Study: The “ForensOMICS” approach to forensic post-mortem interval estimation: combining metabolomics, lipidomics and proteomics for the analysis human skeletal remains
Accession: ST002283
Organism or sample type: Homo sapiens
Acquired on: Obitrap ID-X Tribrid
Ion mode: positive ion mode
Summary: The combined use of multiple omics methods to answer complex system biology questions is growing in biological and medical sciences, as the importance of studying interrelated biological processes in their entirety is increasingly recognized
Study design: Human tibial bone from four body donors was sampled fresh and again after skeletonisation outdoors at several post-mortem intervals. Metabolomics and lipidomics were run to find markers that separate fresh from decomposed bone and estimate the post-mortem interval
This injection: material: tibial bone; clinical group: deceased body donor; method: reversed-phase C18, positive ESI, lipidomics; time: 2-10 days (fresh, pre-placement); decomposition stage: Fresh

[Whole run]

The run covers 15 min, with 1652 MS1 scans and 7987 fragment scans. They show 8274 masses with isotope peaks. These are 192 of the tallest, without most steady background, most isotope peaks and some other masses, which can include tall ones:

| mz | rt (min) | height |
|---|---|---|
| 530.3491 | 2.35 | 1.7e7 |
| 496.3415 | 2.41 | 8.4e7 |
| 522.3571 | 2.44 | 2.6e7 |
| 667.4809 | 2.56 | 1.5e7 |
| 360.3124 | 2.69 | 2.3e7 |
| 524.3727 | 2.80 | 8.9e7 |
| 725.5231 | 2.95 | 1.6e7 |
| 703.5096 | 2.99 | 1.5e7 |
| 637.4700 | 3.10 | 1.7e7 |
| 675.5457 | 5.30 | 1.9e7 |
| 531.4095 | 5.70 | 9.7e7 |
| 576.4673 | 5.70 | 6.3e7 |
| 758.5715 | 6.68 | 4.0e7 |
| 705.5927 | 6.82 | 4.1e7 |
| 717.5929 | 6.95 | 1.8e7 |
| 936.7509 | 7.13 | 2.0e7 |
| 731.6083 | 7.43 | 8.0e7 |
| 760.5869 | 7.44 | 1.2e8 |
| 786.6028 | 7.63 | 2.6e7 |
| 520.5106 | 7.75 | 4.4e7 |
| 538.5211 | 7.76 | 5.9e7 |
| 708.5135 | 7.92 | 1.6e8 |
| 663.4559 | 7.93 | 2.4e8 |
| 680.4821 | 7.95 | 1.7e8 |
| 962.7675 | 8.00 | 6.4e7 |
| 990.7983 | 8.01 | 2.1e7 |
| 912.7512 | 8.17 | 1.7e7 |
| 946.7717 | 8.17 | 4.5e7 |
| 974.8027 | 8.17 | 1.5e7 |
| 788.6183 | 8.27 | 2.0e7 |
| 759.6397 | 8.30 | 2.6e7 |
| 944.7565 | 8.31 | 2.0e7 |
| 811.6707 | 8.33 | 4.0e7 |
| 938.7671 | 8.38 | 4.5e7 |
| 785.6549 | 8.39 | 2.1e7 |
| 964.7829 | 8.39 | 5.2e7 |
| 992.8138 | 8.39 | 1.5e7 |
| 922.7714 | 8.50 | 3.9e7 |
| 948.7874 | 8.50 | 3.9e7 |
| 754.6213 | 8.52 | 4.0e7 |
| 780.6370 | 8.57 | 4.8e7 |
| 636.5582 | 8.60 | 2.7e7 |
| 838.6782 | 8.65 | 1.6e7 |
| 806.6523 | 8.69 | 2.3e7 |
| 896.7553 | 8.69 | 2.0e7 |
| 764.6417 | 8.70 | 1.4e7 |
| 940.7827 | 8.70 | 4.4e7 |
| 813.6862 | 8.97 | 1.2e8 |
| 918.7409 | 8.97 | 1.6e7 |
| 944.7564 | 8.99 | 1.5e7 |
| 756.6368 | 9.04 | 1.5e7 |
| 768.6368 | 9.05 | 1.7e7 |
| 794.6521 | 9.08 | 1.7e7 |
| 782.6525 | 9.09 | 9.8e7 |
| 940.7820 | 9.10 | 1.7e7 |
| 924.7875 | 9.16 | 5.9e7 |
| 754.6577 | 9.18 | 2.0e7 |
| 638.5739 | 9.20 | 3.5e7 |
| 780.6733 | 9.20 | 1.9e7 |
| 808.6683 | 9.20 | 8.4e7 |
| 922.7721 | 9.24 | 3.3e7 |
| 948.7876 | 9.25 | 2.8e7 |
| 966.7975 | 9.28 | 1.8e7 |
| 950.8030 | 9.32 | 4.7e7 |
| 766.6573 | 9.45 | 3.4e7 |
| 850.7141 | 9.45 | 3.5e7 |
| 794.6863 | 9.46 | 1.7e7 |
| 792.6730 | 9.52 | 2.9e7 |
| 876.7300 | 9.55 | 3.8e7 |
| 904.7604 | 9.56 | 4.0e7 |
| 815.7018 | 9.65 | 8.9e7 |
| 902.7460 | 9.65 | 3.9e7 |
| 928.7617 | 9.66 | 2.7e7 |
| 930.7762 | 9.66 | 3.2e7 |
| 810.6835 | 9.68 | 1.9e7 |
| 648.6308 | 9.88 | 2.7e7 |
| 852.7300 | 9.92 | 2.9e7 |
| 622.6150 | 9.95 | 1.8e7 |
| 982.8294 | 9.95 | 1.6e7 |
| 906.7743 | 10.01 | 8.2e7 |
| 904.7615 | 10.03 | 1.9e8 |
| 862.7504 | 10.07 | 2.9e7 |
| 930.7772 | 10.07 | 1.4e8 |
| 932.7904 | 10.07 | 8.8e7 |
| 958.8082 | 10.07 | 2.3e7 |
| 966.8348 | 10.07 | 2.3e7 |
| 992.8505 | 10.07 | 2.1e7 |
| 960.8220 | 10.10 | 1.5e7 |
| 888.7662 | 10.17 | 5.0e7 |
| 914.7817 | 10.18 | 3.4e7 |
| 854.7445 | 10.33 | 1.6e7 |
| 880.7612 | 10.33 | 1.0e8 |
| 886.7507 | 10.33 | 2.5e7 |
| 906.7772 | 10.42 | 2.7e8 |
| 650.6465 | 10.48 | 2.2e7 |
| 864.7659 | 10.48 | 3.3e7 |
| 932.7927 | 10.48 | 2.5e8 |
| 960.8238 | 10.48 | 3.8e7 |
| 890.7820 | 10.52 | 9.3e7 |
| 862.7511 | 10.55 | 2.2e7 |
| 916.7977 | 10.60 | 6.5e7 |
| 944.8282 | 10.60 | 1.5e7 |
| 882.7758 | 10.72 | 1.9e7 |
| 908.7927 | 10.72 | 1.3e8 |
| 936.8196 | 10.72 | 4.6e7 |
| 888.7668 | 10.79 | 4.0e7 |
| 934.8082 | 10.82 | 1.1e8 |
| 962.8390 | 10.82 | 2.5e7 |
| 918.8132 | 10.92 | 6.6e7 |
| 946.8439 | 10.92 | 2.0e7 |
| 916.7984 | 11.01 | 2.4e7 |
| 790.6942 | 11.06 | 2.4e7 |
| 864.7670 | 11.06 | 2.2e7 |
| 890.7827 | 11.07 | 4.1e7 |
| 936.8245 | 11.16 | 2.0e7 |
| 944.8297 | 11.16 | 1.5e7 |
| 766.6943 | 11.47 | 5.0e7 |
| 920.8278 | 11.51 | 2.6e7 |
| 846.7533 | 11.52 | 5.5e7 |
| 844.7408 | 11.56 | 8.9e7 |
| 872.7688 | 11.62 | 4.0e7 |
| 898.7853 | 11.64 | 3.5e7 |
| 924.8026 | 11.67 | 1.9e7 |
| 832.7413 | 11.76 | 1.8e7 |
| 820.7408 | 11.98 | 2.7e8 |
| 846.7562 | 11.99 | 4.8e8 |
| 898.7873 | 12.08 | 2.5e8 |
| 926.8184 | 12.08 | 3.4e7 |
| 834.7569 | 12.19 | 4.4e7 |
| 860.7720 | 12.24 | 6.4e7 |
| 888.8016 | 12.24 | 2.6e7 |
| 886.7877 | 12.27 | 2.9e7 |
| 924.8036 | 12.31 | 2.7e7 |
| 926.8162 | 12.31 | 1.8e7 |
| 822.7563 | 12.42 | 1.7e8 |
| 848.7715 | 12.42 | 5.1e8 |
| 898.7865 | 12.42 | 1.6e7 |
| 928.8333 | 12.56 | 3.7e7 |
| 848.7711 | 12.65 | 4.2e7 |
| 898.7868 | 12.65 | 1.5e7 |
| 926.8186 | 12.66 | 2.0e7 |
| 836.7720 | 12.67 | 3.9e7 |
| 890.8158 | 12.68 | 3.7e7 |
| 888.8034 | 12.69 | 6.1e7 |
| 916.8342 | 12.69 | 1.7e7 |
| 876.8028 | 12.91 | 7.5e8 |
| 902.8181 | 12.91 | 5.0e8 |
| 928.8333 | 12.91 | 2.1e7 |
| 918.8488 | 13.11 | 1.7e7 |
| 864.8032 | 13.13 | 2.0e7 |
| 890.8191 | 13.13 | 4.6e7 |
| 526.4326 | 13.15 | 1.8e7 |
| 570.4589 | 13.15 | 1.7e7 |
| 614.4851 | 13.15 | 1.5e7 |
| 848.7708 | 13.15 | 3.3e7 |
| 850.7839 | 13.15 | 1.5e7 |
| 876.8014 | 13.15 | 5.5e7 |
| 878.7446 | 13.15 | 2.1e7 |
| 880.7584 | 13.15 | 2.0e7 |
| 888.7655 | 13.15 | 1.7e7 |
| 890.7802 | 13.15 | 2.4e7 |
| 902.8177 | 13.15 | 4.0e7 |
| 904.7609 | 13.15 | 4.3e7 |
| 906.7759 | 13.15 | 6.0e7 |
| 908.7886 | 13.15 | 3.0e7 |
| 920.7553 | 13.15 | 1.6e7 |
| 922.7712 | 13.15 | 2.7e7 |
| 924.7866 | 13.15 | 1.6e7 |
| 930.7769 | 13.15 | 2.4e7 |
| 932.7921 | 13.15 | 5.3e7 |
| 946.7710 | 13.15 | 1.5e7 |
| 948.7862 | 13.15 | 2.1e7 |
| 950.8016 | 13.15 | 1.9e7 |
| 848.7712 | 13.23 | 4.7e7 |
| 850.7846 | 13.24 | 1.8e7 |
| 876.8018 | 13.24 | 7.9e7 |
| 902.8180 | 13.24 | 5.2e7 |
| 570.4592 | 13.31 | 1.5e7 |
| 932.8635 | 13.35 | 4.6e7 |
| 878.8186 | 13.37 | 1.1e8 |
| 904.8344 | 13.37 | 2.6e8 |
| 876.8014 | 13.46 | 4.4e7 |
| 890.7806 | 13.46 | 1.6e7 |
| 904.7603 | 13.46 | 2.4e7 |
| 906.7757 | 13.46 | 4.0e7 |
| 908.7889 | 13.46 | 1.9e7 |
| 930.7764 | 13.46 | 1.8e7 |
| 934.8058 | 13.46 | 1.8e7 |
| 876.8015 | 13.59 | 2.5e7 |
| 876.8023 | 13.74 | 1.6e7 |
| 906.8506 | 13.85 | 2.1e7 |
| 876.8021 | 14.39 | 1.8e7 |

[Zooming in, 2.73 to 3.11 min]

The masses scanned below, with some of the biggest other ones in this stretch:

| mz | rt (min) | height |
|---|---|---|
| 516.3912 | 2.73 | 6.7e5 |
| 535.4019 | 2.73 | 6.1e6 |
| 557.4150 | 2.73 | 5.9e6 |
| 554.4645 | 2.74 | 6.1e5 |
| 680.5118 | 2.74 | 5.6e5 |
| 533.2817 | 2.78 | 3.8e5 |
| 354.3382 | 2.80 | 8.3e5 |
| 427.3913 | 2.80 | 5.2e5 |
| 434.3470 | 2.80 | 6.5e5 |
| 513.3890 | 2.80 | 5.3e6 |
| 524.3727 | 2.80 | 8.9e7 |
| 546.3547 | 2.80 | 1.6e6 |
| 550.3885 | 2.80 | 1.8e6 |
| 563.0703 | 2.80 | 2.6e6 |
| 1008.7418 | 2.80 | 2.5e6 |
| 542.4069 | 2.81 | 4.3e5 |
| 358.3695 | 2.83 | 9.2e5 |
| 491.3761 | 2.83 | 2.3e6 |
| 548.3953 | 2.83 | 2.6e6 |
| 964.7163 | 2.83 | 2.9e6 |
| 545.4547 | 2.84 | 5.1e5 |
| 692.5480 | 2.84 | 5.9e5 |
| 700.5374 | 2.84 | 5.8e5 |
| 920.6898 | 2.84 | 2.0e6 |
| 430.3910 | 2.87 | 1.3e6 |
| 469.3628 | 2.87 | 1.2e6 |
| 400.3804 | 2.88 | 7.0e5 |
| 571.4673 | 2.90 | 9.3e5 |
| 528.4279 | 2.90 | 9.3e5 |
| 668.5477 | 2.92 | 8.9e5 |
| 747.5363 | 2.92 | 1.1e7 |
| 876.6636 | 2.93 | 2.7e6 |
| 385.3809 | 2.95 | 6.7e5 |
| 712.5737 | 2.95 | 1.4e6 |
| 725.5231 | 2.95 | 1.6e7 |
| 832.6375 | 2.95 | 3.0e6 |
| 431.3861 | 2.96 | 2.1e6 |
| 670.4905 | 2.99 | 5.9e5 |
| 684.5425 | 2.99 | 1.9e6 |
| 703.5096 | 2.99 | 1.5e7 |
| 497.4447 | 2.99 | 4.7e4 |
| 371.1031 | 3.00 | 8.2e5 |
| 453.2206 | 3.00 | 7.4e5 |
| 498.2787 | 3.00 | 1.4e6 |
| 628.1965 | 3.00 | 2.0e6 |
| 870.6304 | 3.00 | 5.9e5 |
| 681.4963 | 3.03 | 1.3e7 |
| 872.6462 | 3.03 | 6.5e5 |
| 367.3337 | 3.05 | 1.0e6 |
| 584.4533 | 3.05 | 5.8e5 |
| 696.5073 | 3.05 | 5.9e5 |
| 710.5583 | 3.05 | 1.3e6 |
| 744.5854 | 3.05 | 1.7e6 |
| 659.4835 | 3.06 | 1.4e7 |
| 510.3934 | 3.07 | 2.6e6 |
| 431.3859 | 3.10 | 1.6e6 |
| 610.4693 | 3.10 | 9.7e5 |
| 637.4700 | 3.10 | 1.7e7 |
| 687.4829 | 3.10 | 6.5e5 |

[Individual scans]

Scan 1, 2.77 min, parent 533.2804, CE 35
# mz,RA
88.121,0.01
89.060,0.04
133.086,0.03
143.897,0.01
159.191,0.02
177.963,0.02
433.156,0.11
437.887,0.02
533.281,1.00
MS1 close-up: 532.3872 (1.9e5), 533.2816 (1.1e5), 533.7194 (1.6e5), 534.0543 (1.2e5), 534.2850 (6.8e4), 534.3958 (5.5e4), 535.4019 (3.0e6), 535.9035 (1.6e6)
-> Ion formula probably C35H37N2O3+. Confidence 0.59. The spectrum may be mixed.
Fragment ions: 533.281: precursor | 433.156: C28H21N2O3+
Chance of each structure for C35H36N2O3 [M+H]+: 2-Anilino-3-methyl-6-(dibutylamino)fluoran, CCCCN(CCCC)c1ccc2c(c1)Oc1cc(C)c(Nc3ccccc3)cc1C21OC(=O)c2ccccc21 (0.11) | CCCCCCN(CC)c1ccc2c(c1)Oc1cc(C)c(Nc3ccccc3)cc1C21OC(=O)c2ccccc21 (0.08) | CCN(CCCC(C)C)c1ccc2c(c1)Oc1cc(C)c(Nc3ccccc3)cc1C21OC(=O)c2ccccc21 (in silico) (0.06) | CCCCCCN(CC)c1ccc(C)c(Nc2ccc3c(c2)C2(OC(=O)c4ccccc42)c2ccccc2O3)c1 (0.04) | something else (0.71)

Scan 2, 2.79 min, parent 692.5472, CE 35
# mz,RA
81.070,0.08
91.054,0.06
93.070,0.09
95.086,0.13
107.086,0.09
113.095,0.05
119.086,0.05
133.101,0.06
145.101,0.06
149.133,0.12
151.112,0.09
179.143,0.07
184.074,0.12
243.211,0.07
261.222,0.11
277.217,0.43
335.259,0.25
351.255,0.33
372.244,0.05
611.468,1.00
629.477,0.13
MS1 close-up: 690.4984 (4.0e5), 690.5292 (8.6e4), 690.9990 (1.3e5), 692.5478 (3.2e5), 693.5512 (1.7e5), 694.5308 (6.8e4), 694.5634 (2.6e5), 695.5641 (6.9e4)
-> Ion formula probably C41H74NO7+. This ion alone may not settle the call. Confidence 0.66.
Fragment ions: 629.477: C39H65O6+ | 611.468: C39H63O5+ | 351.255: C21H35O4+ | 335.259: C21H35O3+ | 277.217: C18H29O2+ | 261.222: C18H29O+ | 243.211: C18H27+ | 179.143: C12H19O+ | 151.112: C10H15O+ | 149.133: C11H17+ | 145.101: C11H13+ | 133.101: C10H13+ | 119.086: C9H11+ | 113.095: C7H13O+ | 107.086: C8H11+ | 95.086: C7H11+ | 93.070: C7H9+ | 91.054: C7H7+ | 81.070: C6H9+

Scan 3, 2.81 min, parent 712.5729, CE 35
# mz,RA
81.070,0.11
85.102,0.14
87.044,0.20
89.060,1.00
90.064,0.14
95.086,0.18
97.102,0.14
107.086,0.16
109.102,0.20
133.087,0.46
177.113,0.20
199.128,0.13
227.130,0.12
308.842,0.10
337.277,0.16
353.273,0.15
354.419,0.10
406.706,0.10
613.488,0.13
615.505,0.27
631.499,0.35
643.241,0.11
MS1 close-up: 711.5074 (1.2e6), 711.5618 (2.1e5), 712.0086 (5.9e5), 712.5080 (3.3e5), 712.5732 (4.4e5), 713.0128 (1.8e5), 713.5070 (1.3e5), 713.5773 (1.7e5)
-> By mass alone: 109.102 C8H13+, 97.102 C7H13+, 95.086 C7H11+, 89.060 C4H9O2+, 87.044 C4H7O2+, 85.102 C6H13+, 81.070 C6H9+. Possible markers: 89.060 (polyethylene glycol unit). No confident formula. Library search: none. The spectrum may be mixed.

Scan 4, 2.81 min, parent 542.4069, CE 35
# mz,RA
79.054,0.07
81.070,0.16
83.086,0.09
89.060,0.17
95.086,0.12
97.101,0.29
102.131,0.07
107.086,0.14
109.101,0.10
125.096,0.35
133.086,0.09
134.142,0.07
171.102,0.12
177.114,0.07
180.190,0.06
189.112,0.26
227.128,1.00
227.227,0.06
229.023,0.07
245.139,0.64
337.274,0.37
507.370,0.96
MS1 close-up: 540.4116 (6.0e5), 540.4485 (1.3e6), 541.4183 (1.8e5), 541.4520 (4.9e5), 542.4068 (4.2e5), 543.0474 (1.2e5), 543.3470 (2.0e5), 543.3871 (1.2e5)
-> Ion formula probably C30H56NO7+.
Fragment ions: 507.370: C30H51O6+ loss of H2O + NH3 | 337.274: C21H37O3+ | 245.139: C12H21O5+ | 227.128: C12H19O4+ | 189.112: C9H17O4+ | 171.102: C9H15O3+ | 125.096: C8H13O+ | 109.101: C8H13+ | 107.086: C8H11+ | 97.101: C7H13+ | 95.086: C7H11+ | 83.086: C6H11+ | 81.070: C6H9+ | 79.054: C6H7+

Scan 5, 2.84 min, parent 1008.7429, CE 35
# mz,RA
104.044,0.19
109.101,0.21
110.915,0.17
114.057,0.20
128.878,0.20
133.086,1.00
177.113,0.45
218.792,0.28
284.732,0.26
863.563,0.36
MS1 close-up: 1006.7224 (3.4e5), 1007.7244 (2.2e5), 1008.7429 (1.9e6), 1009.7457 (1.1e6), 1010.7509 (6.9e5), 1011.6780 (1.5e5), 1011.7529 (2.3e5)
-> By mass alone: 133.086 C6H13O3+, 109.101 C8H13+. Possible markers: 133.086 (polyethylene glycol unit). No confident formula. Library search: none.

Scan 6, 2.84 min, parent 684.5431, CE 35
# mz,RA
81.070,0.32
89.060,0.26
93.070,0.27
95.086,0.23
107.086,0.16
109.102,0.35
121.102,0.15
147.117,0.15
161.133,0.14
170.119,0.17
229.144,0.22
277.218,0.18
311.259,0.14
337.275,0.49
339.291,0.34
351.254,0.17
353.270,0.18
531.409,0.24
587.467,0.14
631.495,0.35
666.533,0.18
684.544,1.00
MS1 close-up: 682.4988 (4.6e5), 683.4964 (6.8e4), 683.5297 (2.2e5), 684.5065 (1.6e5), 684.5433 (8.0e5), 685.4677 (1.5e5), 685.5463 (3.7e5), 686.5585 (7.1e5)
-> Ion formula probably C39H74NO8+. A better scan would help confirm this. Confidence 0.76.
Fragment ions: 684.544: precursor | 666.533: C39H72NO7+ loss of H2O | 631.495: C39H67O6+ loss of 2 H2O + NH3 | 587.467: C37H63O5+ | 353.270: C21H37O4+ | 351.254: C21H35O4+ | 339.291: C24H37N+• | 337.275: C21H37O3+ | 311.259: C19H35O3+ | 229.144: C12H21O4+ | 170.119: C9H16NO2+ | 161.133: C12H17+ | 147.117: C11H15+ | 109.102: C8H13+ | 107.086: C8H11+ | 95.086: C7H11+ | 93.070: C7H9+ | 81.070: C6H9+

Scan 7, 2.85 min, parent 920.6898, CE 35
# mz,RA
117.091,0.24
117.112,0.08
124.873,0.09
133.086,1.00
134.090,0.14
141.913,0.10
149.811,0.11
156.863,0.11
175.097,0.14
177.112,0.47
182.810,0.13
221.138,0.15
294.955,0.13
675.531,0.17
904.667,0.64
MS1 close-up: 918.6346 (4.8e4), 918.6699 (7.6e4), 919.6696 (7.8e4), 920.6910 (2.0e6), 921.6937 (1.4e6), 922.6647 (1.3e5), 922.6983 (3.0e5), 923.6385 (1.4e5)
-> Tentatively CCCCCCCCCCCCCCCCOCCOCCOCCOCCOCCOCCOCCOCCOCCOCCOCCOCCOCCOCCOCCO or a related isomer (C46H94O16, [M+NH4]+). A better scan would help confirm this. Confidence 0.50.
Fragment ions: 221.138: C10H21O5+ | 177.112: C8H17O4+ | 175.097: C8H15O4+ | 133.086: C6H13O3+ | 117.091: C6H13O2+
Chance of each structure for C46H94O16 [M+NH4]+: CCCCCCCCCCCCCCCCOCCOCCOCCOCCOCCOCCOCCOCCOCCOCCOCCOCCOCCOCCOCCO (0.30) | something else (0.70)

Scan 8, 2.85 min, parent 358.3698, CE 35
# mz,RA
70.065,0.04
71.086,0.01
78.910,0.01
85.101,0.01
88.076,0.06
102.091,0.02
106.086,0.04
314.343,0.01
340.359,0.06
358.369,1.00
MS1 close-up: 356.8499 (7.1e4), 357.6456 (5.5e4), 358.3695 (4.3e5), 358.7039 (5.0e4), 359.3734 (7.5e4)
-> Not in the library, but it fragments like Lauryldiethanolamine (CCCCCCCCCCCCN(CCO)CCO) offset by +84.0939 = +C6H12. That gives C22H47NO2 ([M+H]+). The scaffold is a hypothesis.
Fragment ions: 358.369: precursor | 340.359: C22H46NO+ loss of H2O | 314.343: C20H44NO+ loss of C2H4O | 106.086: C4H12NO2+ | 102.091: C5H12NO+ | 88.076: C4H10NO+ | 85.101: C6H13+ | 71.086: C5H11+ | 70.065: C4H8N+

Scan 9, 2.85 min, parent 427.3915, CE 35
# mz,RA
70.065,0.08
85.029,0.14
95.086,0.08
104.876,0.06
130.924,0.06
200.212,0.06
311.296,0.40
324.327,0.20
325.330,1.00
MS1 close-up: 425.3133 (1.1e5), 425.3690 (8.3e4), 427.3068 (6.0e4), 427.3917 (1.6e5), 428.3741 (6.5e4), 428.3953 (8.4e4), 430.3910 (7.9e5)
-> Ion formula probably C25H51N2O3+. A better scan would help confirm this. Much of the strong signal is not assigned to this ion.

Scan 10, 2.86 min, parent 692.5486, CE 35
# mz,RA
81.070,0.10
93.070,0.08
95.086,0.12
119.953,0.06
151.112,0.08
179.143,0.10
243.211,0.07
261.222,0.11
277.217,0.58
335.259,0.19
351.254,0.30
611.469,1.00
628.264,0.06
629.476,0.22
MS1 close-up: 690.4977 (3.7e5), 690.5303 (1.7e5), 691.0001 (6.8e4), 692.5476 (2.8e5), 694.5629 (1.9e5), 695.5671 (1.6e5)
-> By mass alone: 151.112 C10H15O+, 95.086 C7H11+, 93.070 C7H9+, 81.070 C6H9+. No confident formula. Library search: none.

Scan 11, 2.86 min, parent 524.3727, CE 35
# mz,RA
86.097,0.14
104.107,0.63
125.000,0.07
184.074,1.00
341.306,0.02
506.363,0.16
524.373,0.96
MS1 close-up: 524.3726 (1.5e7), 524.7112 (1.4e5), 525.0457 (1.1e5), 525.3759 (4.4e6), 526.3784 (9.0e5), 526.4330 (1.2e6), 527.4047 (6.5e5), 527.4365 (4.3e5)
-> Level 3: LPC 18:0 | C26H54NO7P | [M+H]+.
Fragment ions: 524.373: precursor | 506.363: C26H53NO6P+ loss of H2O | 184.074: C5H15NO4P+ | 125.000: C2H6O4P+ | 104.107: C5H14NO+ | 86.097: C5H12N+

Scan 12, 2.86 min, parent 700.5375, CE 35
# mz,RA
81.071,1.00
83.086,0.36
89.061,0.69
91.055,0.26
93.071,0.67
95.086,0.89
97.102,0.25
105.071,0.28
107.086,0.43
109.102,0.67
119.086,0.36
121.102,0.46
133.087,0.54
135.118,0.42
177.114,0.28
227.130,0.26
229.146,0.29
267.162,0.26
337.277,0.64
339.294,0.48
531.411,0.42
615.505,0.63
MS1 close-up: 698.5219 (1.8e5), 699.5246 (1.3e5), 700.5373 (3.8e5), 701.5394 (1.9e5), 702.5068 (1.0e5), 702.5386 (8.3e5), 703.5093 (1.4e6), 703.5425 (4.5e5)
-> By mass alone: 97.102 C7H13+, 93.071 C7H9+, 91.055 C7H7+, 83.086 C6H11+, 81.071 C6H9+. Possible markers: 91.055 (benzyl or tropylium). No confident formula. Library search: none.

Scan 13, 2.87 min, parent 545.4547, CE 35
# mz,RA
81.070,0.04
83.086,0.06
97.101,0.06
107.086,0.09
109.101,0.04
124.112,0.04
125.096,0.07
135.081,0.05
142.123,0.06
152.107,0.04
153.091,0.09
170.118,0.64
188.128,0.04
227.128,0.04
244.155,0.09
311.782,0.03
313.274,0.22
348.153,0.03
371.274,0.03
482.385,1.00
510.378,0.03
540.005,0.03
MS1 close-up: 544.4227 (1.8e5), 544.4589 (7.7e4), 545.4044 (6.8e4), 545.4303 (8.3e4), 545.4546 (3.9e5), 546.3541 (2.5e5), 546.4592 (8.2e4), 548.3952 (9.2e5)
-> Likely formula C30H57NO6 ([M+NH4]+, ion C30H61N2O6+). Confidence 0.96.
Fragment ions: 482.385: C28H52NO5+ | 313.274: C19H37O3+ | 244.155: C12H22NO4+ | 227.128: C12H19O4+ | 170.118: C9H16NO2+ | 153.091: C9H13O2+ | 152.107: C9H14NO+ | 142.123: C8H16NO+ | 135.081: C9H11O+ | 125.096: C8H13O+ | 107.086: C8H11+ | 97.101: C7H13+ | 83.086: C6H11+
Chance of each structure for C30H57NO6 [M+NH4]+: CCCCCCCCCCCCCCCCCC(=O)OC(CO)COC(=O)CCCCCCCC(N)=O (in silico) (0.09) | CCCCCCCCCCCCCCCCCC(=O)OCC(CO)OC(=O)CCCCCCCC(N)=O (in silico) (0.06) | something else (0.85)

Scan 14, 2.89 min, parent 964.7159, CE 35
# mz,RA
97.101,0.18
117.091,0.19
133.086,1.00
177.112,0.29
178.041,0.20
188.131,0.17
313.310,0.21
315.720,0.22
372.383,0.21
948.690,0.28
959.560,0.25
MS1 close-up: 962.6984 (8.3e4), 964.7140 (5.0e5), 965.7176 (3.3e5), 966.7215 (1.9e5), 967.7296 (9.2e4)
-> Ion formula C48H102NO17+; adduct and structure open. Confidence 0.96. Likely class: Organooxygen compounds.
Fragment ions: 372.383: C23H50NO2+ | 313.310: C20H41O2+ | 177.112: C8H17O4+ | 133.086: C6H13O3+ | 117.091: C6H13O2+ | 97.101: C7H13+

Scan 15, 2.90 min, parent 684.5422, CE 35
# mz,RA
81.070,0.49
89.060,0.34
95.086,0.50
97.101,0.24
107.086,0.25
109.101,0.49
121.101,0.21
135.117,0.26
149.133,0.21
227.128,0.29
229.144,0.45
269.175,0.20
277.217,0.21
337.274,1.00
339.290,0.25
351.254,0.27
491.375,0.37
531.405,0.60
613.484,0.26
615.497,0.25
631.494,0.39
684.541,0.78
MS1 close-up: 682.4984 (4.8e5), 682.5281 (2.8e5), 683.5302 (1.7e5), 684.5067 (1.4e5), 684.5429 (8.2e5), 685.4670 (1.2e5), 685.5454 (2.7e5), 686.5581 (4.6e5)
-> Ion formula probably C39H74NO8+. Confidence 0.65.
Fragment ions: 684.541: precursor | 631.494: C39H67O6+ loss of 2 H2O + NH3 | 613.484: C39H65O5+ | 351.254: C21H35O4+ | 339.290: C21H39O3+ | 337.274: C21H37O3+ | 277.217: C18H29O2+ | 269.175: C15H25O4+ | 229.144: C12H21O4+ | 227.128: C12H19O4+ | 149.133: C11H17+ | 109.101: C8H13+ | 107.086: C8H11+ | 97.101: C7H13+ | 95.086: C7H11+ | 81.070: C6H9+

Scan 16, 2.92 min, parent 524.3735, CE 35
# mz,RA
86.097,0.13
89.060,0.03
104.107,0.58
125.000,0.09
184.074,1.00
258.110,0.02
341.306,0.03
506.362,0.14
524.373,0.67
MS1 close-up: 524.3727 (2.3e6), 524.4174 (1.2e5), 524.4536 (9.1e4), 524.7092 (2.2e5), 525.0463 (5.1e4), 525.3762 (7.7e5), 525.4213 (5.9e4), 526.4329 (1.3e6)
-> Fragments are those of a lysophosphatidylcholine. Mass fits LPC 18:0, C26H54NO7P, as [M+H]+.
Fragment ions: 524.373: precursor | 506.362: C26H53NO6P+ loss of H2O | 184.074: C5H15NO4P+ | 125.000: C2H6O4P+ | 104.107: C5H14NO+ | 86.097: C5H12N+

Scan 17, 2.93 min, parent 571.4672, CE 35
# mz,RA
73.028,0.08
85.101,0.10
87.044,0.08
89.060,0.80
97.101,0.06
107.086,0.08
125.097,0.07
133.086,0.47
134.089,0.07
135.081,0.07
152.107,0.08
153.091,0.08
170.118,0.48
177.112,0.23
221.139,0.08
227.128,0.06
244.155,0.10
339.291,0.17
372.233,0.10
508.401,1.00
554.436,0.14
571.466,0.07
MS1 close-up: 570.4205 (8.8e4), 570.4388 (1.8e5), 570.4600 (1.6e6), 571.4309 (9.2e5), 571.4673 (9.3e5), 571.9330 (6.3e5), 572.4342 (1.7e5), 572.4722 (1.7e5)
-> By mass alone: 170.118 C9H16NO2+, 153.091 C9H13O2+, 152.107 C9H14NO+, 135.081 C9H11O+, 133.086 C6H13O3+, 125.097 C8H13O+, 107.086 C8H11+, 97.101 C7H13+, 89.060 C4H9O2+, 87.044 C4H7O2+, 85.101 C6H13+, 73.028 C3H5O2+. Possible markers: 133.086 (polyethylene glycol unit), 89.060 (polyethylene glycol unit). No confident formula. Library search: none. The spectrum may be mixed.

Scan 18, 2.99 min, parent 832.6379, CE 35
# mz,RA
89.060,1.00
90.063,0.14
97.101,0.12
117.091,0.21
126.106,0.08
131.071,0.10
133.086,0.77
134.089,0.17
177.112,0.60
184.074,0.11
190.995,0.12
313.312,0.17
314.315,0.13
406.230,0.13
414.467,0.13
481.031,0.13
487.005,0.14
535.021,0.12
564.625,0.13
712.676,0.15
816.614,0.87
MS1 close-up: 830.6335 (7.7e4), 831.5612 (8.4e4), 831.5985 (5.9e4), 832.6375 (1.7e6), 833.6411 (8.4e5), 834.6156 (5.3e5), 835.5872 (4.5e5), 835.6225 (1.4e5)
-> Tentatively CCCCCCCCCCCCCCCCOCCOCCOCCOCCOCCOCCOCCOCCOCCOCCOCCOCCOCCO or a related isomer (C42H86O14, [M+NH4]+). Confidence 0.54. Likely class: Organooxygen compounds.
Fragment ions: 313.312: C20H41O2+ | 177.112: C8H17O4+ | 133.086: C6H13O3+ | 131.071: C6H11O3+ | 117.091: C6H13O2+ | 97.101: C7H13+ | 89.060: C4H9O2+

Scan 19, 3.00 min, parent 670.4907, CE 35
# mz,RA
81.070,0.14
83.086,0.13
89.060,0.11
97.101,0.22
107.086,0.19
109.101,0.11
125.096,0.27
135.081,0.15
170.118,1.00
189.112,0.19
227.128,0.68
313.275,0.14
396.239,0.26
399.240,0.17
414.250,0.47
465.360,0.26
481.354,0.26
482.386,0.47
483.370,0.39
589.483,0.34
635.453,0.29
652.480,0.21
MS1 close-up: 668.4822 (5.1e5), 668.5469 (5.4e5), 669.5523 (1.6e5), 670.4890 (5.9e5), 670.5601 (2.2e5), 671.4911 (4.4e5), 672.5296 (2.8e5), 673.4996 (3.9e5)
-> Likely formula C37H67NO9 ([M+H]+, ion C37H68NO9+). Confidence 0.94.
Fragment ions: 652.480: C37H66NO8+ loss of H2O | 635.453: C37H63O8+ loss of H2O + NH3 | 483.370: C28H51O6+ | 482.386: C28H52NO5+ | 481.354: C28H49O6+ | 465.360: C28H49O5+ | 414.250: C21H36NO7+ | 399.240: C21H35O7+ | 396.239: C21H34NO6+ | 313.275: C19H37O3+ | 227.128: C12H19O4+ | 189.112: C9H17O4+ | 170.118: C9H16NO2+ | 135.081: C9H11O+ | 125.096: C8H13O+ | 109.101: C8H13+ | 107.086: C8H11+ | 97.101: C7H13+ | 83.086: C6H11+ | 81.070: C6H9+

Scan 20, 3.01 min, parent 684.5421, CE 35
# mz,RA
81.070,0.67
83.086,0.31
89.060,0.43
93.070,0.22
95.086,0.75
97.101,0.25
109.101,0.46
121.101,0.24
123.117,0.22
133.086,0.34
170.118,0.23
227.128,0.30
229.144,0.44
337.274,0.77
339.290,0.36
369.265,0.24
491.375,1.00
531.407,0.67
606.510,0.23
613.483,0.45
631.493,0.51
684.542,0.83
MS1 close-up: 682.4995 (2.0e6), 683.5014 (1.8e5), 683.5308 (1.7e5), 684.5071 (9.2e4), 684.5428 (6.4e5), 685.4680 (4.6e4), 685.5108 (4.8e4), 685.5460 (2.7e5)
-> Ion formula probably C39H74NO8+. Confidence 0.65.
Fragment ions: 684.542: precursor | 631.493: C39H67O6+ loss of 2 H2O + NH3 | 613.483: C39H65O5+ | 606.510: C37H68NO5+ loss of C2H6O3 | 369.265: C21H37O5+ | 339.290: C21H39O3+ | 337.274: C21H37O3+ | 229.144: C12H21O4+ | 227.128: C12H19O4+ | 170.118: C9H16NO2+ | 123.117: C9H15+ | 109.101: C8H13+ | 97.101: C7H13+ | 95.086: C7H11+ | 93.070: C7H9+ | 83.086: C6H11+ | 81.070: C6H9+

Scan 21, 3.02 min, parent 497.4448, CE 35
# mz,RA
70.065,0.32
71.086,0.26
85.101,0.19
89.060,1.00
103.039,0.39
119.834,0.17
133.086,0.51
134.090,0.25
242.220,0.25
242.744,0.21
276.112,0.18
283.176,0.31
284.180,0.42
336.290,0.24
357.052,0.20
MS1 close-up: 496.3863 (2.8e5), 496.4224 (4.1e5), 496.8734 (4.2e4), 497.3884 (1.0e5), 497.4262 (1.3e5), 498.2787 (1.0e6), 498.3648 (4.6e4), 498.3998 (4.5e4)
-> By mass alone: 133.086 C6H13O3+, 103.039 C4H7O3+, 89.060 C4H9O2+, 85.101 C6H13+, 71.086 C5H11+, 70.065 C4H8N+. Possible markers: 133.086 (polyethylene glycol unit), 89.060 (polyethylene glycol unit), 70.065 (proline immonium). No confident formula. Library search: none.

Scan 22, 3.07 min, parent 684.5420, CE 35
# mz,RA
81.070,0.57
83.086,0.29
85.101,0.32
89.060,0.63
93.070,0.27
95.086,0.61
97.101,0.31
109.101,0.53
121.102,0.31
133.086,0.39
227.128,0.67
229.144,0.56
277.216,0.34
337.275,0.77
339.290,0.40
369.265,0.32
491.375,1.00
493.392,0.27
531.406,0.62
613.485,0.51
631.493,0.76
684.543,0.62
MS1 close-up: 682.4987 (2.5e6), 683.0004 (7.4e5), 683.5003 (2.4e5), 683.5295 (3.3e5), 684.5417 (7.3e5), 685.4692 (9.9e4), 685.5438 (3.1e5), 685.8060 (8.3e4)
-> Ion formula probably C39H74NO8+. Confidence 0.65.
Fragment ions: 684.543: precursor | 631.493: C39H67O6+ loss of 2 H2O + NH3 | 613.485: C39H65O5+ | 369.265: C21H37O5+ | 339.290: C21H39O3+ | 337.275: C21H37O3+ | 277.216: C18H29O2+ | 229.144: C12H21O4+ | 227.128: C12H19O4+ | 109.101: C8H13+ | 97.101: C7H13+ | 95.086: C7H11+ | 93.070: C7H9+ | 85.101: C6H13+ | 83.086: C6H11+ | 81.070: C6H9+

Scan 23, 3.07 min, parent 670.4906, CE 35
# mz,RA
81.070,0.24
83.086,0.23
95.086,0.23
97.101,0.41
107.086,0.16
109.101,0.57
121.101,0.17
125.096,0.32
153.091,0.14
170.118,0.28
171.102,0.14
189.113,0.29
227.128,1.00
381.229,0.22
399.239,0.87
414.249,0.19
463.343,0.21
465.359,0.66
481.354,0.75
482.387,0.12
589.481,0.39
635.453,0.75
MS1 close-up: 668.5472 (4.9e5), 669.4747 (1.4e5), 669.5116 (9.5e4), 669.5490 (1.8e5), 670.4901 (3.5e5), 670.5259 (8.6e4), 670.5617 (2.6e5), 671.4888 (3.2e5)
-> Neutral losses: H2O + NH3 to 635.453. By mass alone: 171.102 C9H15O3+, 170.118 C9H16NO2+, 153.091 C9H13O2+, 125.096 C8H13O+, 109.101 C8H13+, 107.086 C8H11+, 97.101 C7H13+, 95.086 C7H11+, 83.086 C6H11+, 81.070 C6H9+. No confident formula. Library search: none.

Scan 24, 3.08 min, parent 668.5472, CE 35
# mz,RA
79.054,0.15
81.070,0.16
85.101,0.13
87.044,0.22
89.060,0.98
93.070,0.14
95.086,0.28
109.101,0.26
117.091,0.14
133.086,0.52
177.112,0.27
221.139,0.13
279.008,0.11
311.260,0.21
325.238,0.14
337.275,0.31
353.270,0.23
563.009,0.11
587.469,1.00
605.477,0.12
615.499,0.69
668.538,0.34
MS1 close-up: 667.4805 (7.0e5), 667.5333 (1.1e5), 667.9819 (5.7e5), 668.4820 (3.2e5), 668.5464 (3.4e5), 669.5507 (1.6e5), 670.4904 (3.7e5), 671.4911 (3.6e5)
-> Ion formula probably C39H74NO7+. Confidence 0.89. The spectrum may be mixed.
Fragment ions: 615.499: C39H67O5+ loss of 2 H2O + NH3 | 605.477: C37H65O6+ | 587.469: C37H63O5+ | 353.270: C21H37O4+ | 337.275: C21H37O3+ | 325.238: C19H33O4+ | 311.260: C22H33N+• | 117.091: C6H13O2+ | 109.101: C8H13+ | 95.086: C7H11+ | 93.070: C7H9+ | 87.044: C4H7O2+ | 85.101: C6H13+ | 81.070: C6H9+ | 79.054: C6H7+

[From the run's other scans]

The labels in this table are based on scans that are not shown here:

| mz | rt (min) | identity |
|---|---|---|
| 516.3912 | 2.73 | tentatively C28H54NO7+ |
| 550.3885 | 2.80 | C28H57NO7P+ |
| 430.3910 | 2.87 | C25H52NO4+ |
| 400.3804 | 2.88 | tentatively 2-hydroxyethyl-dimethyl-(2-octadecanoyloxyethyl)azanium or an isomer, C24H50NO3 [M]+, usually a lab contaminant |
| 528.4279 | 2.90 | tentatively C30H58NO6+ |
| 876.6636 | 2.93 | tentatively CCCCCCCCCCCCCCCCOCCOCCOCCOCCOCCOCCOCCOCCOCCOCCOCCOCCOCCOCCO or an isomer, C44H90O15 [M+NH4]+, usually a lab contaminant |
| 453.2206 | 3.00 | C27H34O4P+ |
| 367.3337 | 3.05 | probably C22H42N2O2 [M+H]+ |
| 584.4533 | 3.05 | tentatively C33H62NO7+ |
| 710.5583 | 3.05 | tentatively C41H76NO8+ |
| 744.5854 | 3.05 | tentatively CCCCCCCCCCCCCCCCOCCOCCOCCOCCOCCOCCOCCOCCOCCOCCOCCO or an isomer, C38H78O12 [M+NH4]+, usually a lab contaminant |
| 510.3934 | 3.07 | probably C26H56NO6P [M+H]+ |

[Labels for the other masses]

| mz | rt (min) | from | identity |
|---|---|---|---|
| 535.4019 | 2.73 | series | likely an ethoxylated polymer, in a series with steps of C2H4O |
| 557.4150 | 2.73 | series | likely an ethoxylated polymer, in a series with steps of C2H4O |
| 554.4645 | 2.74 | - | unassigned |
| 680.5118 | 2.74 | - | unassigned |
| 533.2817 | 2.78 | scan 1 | tentatively C35H37N2O3+ (the spectrum may be mixed) |
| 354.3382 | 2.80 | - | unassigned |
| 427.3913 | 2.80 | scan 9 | tentatively C25H51N2O3+ (the spectrum may be mixed) |
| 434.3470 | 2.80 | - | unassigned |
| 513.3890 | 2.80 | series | likely an ethoxylated polymer, in a series with steps of C2H4O |
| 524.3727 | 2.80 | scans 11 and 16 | LPC 18:0, C26H54NO7P [M+H]+ |
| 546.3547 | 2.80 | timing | probably [M+Na]+ of the molecule that gives 524.3727 (LPC 18:0) |
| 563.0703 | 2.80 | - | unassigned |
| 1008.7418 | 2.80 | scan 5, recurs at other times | unassigned (perhaps background, or a peak's tail) |
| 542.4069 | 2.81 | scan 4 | tentatively C30H56NO7+ |
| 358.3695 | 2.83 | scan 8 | probably C22H47NO2 [M+H]+ |
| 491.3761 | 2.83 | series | likely an ethoxylated polymer, in a series with steps of C2H4O |
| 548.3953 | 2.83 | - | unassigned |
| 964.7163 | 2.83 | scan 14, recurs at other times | C48H102NO17+ (perhaps background, or a peak's tail) |
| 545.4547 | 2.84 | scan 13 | probably C30H57NO6 [M+NH4]+ |
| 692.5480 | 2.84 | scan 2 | tentatively C41H74NO7+ |
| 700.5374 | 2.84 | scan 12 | unassigned |
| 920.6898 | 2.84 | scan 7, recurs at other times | tentatively CCCCCCCCCCCCCCCCOCCOCCOCCOCCOCCOCCOCCOCCOCCOCCOCCOCCOCCOCCOCCO or an isomer, C46H94O16 [M+NH4]+, usually a lab contaminant (perhaps background, or a peak's tail) |
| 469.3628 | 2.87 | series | likely an ethoxylated polymer, in a series with steps of C2H4O |
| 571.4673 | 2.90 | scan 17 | unassigned |
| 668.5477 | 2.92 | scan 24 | tentatively C39H74NO7+ (the spectrum may be mixed) |
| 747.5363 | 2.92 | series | likely an ethoxylated polymer, in a series with steps of C2H4O |
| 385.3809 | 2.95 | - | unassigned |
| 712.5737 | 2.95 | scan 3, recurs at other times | unassigned (perhaps background, or a peak's tail) |
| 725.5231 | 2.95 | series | likely an ethoxylated polymer, in a series with steps of C2H4O |
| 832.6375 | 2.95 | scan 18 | tentatively CCCCCCCCCCCCCCCCOCCOCCOCCOCCOCCOCCOCCOCCOCCOCCOCCOCCOCCO or an isomer, C42H86O14 [M+NH4]+, usually a lab contaminant |
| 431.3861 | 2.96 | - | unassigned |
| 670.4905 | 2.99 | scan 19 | probably C37H67NO9 [M+H]+ |
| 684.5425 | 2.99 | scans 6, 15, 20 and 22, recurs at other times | tentatively C39H74NO8+ (perhaps background, or a peak's tail) |
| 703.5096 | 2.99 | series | likely an ethoxylated polymer, in a series with steps of C2H4O |
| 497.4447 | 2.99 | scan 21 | unassigned |
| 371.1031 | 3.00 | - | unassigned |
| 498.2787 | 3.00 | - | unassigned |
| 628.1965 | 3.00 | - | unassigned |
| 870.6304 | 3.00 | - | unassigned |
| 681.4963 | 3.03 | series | likely an ethoxylated polymer, in a series with steps of C2H4O |
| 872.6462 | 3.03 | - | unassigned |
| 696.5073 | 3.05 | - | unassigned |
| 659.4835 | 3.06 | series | likely an ethoxylated polymer, in a series with steps of C2H4O |
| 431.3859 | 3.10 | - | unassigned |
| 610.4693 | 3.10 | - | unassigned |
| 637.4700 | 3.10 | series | likely an ethoxylated polymer, in a series with steps of C2H4O |
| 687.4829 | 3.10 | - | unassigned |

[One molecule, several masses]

- At 2.80 min, 2 masses probably come from one molecule, LPC 18:0 (C26H54NO7P): 524.3727 [M+H]+ and 546.3547 [M+Na]+.